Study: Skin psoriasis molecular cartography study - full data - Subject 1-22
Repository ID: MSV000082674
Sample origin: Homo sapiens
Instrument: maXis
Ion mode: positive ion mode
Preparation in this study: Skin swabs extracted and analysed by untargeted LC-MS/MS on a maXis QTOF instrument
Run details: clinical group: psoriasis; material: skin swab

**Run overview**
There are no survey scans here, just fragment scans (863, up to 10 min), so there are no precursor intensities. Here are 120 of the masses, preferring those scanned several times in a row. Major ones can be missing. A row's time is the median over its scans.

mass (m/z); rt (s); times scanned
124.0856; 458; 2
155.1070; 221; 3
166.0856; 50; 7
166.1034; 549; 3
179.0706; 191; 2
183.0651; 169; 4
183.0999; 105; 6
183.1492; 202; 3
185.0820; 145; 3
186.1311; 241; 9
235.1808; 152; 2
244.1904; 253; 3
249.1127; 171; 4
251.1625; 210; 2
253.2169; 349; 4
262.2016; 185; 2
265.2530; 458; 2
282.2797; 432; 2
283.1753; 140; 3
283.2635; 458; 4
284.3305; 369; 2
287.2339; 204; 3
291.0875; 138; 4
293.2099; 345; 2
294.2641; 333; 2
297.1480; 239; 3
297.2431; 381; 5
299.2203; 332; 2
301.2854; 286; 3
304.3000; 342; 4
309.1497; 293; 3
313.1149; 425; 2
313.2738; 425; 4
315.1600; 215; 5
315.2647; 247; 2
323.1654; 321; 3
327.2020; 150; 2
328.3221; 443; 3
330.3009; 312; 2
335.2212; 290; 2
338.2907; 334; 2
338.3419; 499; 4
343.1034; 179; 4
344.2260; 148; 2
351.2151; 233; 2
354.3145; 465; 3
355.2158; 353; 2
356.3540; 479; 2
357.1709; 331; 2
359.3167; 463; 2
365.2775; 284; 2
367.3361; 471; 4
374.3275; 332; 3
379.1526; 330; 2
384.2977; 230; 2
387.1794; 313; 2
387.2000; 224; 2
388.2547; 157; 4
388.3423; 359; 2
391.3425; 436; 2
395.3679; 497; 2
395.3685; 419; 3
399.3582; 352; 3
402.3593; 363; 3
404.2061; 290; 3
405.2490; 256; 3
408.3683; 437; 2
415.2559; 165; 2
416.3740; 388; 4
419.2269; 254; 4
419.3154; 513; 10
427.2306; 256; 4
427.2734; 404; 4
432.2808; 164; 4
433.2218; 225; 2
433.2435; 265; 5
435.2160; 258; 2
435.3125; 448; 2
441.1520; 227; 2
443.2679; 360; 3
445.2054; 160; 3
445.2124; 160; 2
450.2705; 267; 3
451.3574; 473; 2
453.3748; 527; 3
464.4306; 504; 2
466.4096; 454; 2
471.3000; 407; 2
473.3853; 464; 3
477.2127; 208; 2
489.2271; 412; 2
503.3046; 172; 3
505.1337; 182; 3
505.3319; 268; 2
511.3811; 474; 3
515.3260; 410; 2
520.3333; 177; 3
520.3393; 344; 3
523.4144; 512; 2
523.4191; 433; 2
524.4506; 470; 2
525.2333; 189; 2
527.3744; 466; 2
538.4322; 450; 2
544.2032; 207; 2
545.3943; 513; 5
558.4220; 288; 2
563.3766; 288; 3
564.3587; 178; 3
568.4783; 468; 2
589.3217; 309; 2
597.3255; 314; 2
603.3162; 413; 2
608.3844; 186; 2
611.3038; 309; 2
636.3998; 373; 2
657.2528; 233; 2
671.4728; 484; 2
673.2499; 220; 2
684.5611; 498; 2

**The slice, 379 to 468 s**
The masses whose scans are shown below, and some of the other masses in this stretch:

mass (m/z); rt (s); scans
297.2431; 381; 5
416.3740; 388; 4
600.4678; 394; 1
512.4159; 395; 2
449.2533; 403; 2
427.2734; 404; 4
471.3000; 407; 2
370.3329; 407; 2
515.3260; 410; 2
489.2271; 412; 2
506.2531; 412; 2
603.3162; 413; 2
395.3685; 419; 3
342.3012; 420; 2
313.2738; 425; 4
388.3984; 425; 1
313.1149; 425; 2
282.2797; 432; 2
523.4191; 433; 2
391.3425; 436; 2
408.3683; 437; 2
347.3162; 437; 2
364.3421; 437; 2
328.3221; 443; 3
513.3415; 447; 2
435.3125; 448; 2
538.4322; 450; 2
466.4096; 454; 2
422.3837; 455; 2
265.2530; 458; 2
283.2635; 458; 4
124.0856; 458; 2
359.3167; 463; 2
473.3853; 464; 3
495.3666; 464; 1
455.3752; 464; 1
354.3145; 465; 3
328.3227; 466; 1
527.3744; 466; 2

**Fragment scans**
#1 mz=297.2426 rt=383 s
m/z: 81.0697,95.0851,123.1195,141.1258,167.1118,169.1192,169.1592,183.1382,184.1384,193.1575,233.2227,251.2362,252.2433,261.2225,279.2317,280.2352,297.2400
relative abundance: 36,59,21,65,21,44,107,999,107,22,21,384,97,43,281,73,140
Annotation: Composition C18H33O3+; not identified further.
Assigned peaks:
  m/z 95.0851 C7H11+
  m/z 169.1592 C11H21O+
  m/z 183.1382 C11H19O2+
  m/z 251.2362 C17H31O+ (loss of CH2O2)
  m/z 261.2225 C18H29O+ (loss of 2 H2O)
  m/z 279.2317 C18H31O2+ (loss of H2O)
  m/z 297.2400 C18H33O3+ precursor

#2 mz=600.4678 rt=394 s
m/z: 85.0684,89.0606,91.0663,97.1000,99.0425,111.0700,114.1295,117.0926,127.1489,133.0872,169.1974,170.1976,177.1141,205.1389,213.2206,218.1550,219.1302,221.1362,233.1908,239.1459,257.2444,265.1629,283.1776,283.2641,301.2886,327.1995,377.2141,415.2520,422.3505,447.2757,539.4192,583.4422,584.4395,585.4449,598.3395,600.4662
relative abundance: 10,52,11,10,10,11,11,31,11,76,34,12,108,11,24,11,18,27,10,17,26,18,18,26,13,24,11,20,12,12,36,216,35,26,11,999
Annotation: Composition C30H66NO10+; not identified further. Likely class: Organooxygen compounds.
Assigned peaks:
  m/z 89.0606 C4H9O2+
  m/z 97.1000 C7H13+
  m/z 127.1489 C9H19+
  m/z 177.1141 C11H15NO+•
  m/z 213.2206 C14H29O+
  m/z 218.1550 C14H20NO+
  m/z 233.1908 C16H25O+
  m/z 265.1629 C12H25O6+
  m/z 283.2641 C18H35O2+
  m/z 301.2886 C22H37+
  m/z 327.1995 C14H31O8+
  m/z 415.2520 C18H39O10+
  m/z 422.3505 C22H48NO6+
  m/z 583.4422 C30H63O10+ (loss of NH3)
  m/z 584.4395 C29H62NO10+ (loss of CH4)
  m/z 600.4662 C30H66NO10+ precursor

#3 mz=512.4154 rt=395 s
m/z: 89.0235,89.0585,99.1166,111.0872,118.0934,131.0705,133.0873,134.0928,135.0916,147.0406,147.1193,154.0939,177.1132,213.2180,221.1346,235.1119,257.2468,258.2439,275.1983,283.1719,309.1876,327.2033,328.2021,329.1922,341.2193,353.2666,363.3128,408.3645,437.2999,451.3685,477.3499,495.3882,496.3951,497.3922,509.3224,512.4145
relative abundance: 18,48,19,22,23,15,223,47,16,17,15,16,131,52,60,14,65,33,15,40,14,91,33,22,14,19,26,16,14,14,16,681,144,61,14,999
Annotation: Composition C26H58NO8+; not identified further. Likely class: Organooxygen compounds.
Assigned peaks:
  m/z 89.0585 C4H9O2+
  m/z 177.1132 C8H17O4+
  m/z 257.2468 C16H33O2+
  m/z 258.2439 C15H32NO2+
  m/z 327.2033 C14H31O8+
  m/z 495.3882 C26H55O8+ (loss of NH3)
  m/z 512.4145 C26H58NO8+ precursor

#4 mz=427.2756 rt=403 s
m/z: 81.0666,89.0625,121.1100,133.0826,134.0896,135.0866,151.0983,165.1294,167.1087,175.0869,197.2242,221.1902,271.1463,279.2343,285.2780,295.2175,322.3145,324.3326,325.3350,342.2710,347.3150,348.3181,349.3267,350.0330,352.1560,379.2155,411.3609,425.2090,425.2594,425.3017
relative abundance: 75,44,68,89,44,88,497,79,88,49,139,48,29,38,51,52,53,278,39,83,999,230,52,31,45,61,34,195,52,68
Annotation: Best ion formula, uncertain: C20H43O7S+. A better scan would help confirm this. Some main peaks are unassigned, so the spectrum may be mixed.

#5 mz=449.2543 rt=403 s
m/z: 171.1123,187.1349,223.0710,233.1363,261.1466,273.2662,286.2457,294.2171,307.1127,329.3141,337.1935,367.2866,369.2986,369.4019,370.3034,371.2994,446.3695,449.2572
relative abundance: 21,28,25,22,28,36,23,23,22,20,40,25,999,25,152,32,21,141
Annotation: [M+Na]+ of C20H42O7S; probably 2-[2-(2-tetradecoxyethoxy)ethoxy]ethyl hydrogen sulfate, CCCCCCCCCCCCCCOCCOCCOCCOS(=O)(=O)O or a near isomer. Likely class: Organic sulfuric acids and derivatives.
Assigned peaks:
  m/z 369.2986 C20H42NaO4+ (loss of SO3)
  m/z 449.2572 C20H42NaO7S+ precursor

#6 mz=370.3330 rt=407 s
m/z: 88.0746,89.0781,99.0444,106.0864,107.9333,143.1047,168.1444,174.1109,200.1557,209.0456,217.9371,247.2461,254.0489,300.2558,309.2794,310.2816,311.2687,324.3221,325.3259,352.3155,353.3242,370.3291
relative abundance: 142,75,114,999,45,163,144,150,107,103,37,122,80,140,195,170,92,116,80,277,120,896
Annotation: Composition C22H44NO3+; not identified further.
Assigned peaks:
  m/z 88.0746 C4H10NO+
  m/z 99.0444 C5H7O2+
  m/z 106.0864 C4H12NO2+
  m/z 200.1557 C15H20+•
  m/z 309.2794 C20H37O2+ (loss of C2H7NO)
  m/z 370.3291 C22H44NO3+ precursor

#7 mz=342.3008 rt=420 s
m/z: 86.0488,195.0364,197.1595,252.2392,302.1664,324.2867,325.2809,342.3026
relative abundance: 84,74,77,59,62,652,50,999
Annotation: Best ion formula, uncertain: C20H40NO3+. A better scan would help confirm this.

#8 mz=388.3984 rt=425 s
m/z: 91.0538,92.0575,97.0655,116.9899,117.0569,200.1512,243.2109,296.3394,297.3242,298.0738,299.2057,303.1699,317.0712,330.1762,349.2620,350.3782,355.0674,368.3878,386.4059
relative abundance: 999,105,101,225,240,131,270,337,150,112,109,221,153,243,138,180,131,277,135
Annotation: Small ions: 97.0655 C6H9O+, 91.0538 C7H7+. Commonly read as 91.0538 (benzyl or tropylium), though other structures fit.

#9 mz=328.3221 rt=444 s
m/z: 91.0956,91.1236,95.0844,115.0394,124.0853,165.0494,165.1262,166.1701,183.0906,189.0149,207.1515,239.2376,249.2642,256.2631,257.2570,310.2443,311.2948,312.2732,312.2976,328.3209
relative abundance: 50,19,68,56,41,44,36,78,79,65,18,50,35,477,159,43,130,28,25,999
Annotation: Composition C20H42NO2+; not identified further.
Ranked candidates for C20H41NO2 [M+H]+:
  N-(1-hydroxy-2-methylpropan-2-yl)hexadecanamide, CCCCCCCCCCCCCCCC(=O)NC(C)(C)CO: 8%
  N-(1-hydroxybutyl)hexadecanamide, CCCCCCCCCCCCCCCC(=O)NC(O)CCC: 5%
  (2-amino-2-methylpropyl) hexadecanoate, CCCCCCCCCCCCCCCC(=O)OCC(C)(C)N: 4%
  something else: 83%
Assigned peaks:
  m/z 95.0844 C7H11+
  m/z 165.1262 C11H17O+
  m/z 239.2376 C16H31O+ (loss of C4H11NO)
  m/z 256.2631 C16H34NO+ (loss of C4H8O)
  m/z 311.2948 C20H39O2+ (loss of NH3)
  m/z 328.3209 C20H42NO2+ precursor

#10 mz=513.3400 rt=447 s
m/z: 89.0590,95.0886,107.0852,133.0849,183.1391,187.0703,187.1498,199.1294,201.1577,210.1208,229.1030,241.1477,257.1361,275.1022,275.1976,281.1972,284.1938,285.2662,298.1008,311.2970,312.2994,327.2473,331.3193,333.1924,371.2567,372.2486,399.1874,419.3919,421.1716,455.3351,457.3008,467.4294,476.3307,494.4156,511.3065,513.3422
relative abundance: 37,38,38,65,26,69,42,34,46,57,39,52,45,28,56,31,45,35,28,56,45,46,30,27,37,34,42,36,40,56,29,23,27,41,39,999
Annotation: Small ions: 107.0852 C8H11+, 89.0590 C4H9O2+. Commonly read as 89.0590 (polyethylene glycol unit), though other structures fit.

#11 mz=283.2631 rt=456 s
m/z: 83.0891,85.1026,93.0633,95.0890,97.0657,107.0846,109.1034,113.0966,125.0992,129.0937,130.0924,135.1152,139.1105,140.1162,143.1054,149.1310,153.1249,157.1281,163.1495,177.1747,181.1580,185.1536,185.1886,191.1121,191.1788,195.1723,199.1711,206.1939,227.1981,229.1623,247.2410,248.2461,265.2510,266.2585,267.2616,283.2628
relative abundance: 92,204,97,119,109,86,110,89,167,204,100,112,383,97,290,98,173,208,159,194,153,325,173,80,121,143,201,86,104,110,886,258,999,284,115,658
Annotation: Composition C18H35O2+; not identified further.
Ranked candidates for C18H34O2 [M+H]+:
  5-tetradecyloxolan-2-one, CCCCCCCCCCCCCCC1CCC(=O)O1: 10%
  something else: 90%
Assigned peaks:
  m/z 97.0657 C6H9O+
  m/z 107.0846 C8H11+
  m/z 113.0966 C7H13O+
  m/z 139.1105 C9H15O+
  m/z 143.1054 C8H15O2+
  m/z 181.1580 C12H21O+
  m/z 185.1536 C11H21O2+ (loss of C7H14)
  m/z 185.1886 C12H25O+ (loss of C6H10O)
  m/z 247.2410 C18H31+ (loss of 2 H2O)
  m/z 265.2510 C18H33O+ (loss of H2O)
  m/z 283.2628 C18H35O2+ precursor

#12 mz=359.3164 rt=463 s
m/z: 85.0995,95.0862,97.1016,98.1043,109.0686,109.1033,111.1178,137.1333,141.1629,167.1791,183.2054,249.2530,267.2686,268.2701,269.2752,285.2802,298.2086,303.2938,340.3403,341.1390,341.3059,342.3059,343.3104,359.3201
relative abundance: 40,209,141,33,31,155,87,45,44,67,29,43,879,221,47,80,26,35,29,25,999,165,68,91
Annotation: Probably MG 18:0, C21H42O4, as [M+H]+.
Assigned peaks:
  m/z 95.0862 C7H11+
  m/z 97.1016 C7H13+
  m/z 111.1178 C8H15+
  m/z 137.1333 C10H17+
  m/z 141.1629 C10H21+
  m/z 167.1791 C12H23+
  m/z 267.2686 C18H35O+ (loss of C3H8O3)
  m/z 285.2802 C18H37O2+ (loss of C3H6O2)
  m/z 341.3059 C21H41O3+ (loss of H2O)

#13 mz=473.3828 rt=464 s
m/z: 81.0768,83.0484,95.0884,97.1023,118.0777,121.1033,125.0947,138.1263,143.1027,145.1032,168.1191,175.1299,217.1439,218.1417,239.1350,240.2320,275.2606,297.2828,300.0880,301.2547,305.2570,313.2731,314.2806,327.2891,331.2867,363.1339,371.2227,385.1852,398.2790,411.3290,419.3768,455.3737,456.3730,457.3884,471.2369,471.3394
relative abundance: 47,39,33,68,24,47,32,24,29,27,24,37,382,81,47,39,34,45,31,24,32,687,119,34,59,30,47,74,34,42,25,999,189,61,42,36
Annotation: Best ion formula, uncertain: C27H53O6+.
Assigned peaks:
  m/z 97.1023 C7H13+
  m/z 217.1439 C11H21O4+
  m/z 313.2731 C19H37O3+
  m/z 455.3737 C27H51O5+ (loss of H2O)

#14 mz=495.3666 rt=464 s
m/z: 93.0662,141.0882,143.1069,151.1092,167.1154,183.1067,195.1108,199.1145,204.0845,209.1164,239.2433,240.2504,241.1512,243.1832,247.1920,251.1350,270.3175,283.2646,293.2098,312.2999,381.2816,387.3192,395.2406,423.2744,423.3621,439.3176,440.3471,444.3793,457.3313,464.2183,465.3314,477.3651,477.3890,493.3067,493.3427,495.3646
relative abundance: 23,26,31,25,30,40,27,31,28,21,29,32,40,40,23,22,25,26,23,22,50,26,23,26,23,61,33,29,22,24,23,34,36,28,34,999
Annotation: Composition C27H52NaO6+; not identified further. Another ion of the same compound would help confirm this.

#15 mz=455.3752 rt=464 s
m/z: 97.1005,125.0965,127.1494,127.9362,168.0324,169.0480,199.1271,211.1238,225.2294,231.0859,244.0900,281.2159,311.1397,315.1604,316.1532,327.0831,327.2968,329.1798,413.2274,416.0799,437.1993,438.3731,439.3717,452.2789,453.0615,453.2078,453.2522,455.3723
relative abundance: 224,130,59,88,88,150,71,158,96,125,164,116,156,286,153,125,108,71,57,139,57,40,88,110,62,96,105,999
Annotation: Best ion formula, uncertain: C27H51O5+. Another ion of the same compound would help confirm this.

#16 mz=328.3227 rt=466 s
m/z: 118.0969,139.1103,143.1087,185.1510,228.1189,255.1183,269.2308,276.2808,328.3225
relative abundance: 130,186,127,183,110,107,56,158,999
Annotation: Composition C20H42NO2+; not identified further. A better scan would help confirm this.

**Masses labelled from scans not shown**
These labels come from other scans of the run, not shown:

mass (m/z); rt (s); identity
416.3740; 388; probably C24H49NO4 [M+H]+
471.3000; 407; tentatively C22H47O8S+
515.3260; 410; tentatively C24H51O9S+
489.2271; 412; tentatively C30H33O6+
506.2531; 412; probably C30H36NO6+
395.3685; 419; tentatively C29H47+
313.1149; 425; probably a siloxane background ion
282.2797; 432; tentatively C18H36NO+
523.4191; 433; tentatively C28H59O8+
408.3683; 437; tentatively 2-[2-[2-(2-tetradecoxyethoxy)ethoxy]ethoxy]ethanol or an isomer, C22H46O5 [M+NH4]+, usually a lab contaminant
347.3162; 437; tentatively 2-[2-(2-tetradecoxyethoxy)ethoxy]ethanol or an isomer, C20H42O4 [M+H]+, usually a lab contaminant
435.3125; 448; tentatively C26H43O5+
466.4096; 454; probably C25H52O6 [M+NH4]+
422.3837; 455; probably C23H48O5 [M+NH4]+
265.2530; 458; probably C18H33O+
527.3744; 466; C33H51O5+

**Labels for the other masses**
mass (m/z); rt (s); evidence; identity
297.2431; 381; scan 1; C18H33O3+
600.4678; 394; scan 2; C30H66NO10+
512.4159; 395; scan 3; C26H58NO8+, in a PEG-type series, so probably a contaminant
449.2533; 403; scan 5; likely 2-[2-(2-tetradecoxyethoxy)ethoxy]ethyl hydrogen sulfate or an isomer, C20H42O7S [M+Na]+, usually a lab contaminant
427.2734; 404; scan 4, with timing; probably [M+H]+ of the molecule that gives 449.2533 (C20H42O7S), usually a lab contaminant
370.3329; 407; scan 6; C22H44NO3+
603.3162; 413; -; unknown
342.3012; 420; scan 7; tentatively C20H40NO3+
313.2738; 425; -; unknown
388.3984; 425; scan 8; unknown
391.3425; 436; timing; probably [M+H]+ of the molecule that gives 408.3683 (C22H46O5), usually a lab contaminant
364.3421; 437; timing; probably [M+NH4]+ of the molecule that gives 347.3162 (tentatively 2-[2-(2-tetradecoxyethoxy)ethoxy]ethanol or an isomer), usually a lab contaminant
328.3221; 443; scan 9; C20H42NO2+
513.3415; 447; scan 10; unknown
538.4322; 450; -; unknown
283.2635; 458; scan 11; C18H35O2+
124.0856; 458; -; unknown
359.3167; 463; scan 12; likely MG 18:0, C21H42O4 [M+H]+
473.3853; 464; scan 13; tentatively C27H53O6+
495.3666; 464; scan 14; probably C27H52NaO6+
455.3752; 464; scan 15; tentatively C27H51O5+
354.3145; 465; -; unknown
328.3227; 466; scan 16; probably C20H42NO2+

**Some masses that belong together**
- At 403 s, 2 masses probably come from one molecule, likely 2-[2-(2-tetradecoxyethoxy)ethoxy]ethyl hydrogen sulfate or an isomer (C20H42O7S), usually a lab contaminant: 449.2533 [M+Na]+ and 427.2734 [M+H]+.
- At 437 s, 2 masses probably come from one molecule, tentatively 2-[2-[2-(2-tetradecoxyethoxy)ethoxy]ethoxy]ethanol or an isomer (C22H46O5), usually a lab contaminant: 408.3683 [M+NH4]+ and 391.3425 [M+H]+.
- At 437 s, 2 masses probably come from one molecule, tentatively 2-[2-(2-tetradecoxyethoxy)ethoxy]ethanol or an isomer (C20H42O4), usually a lab contaminant: 347.3162 [M+H]+ and 364.3421 [M+NH4]+.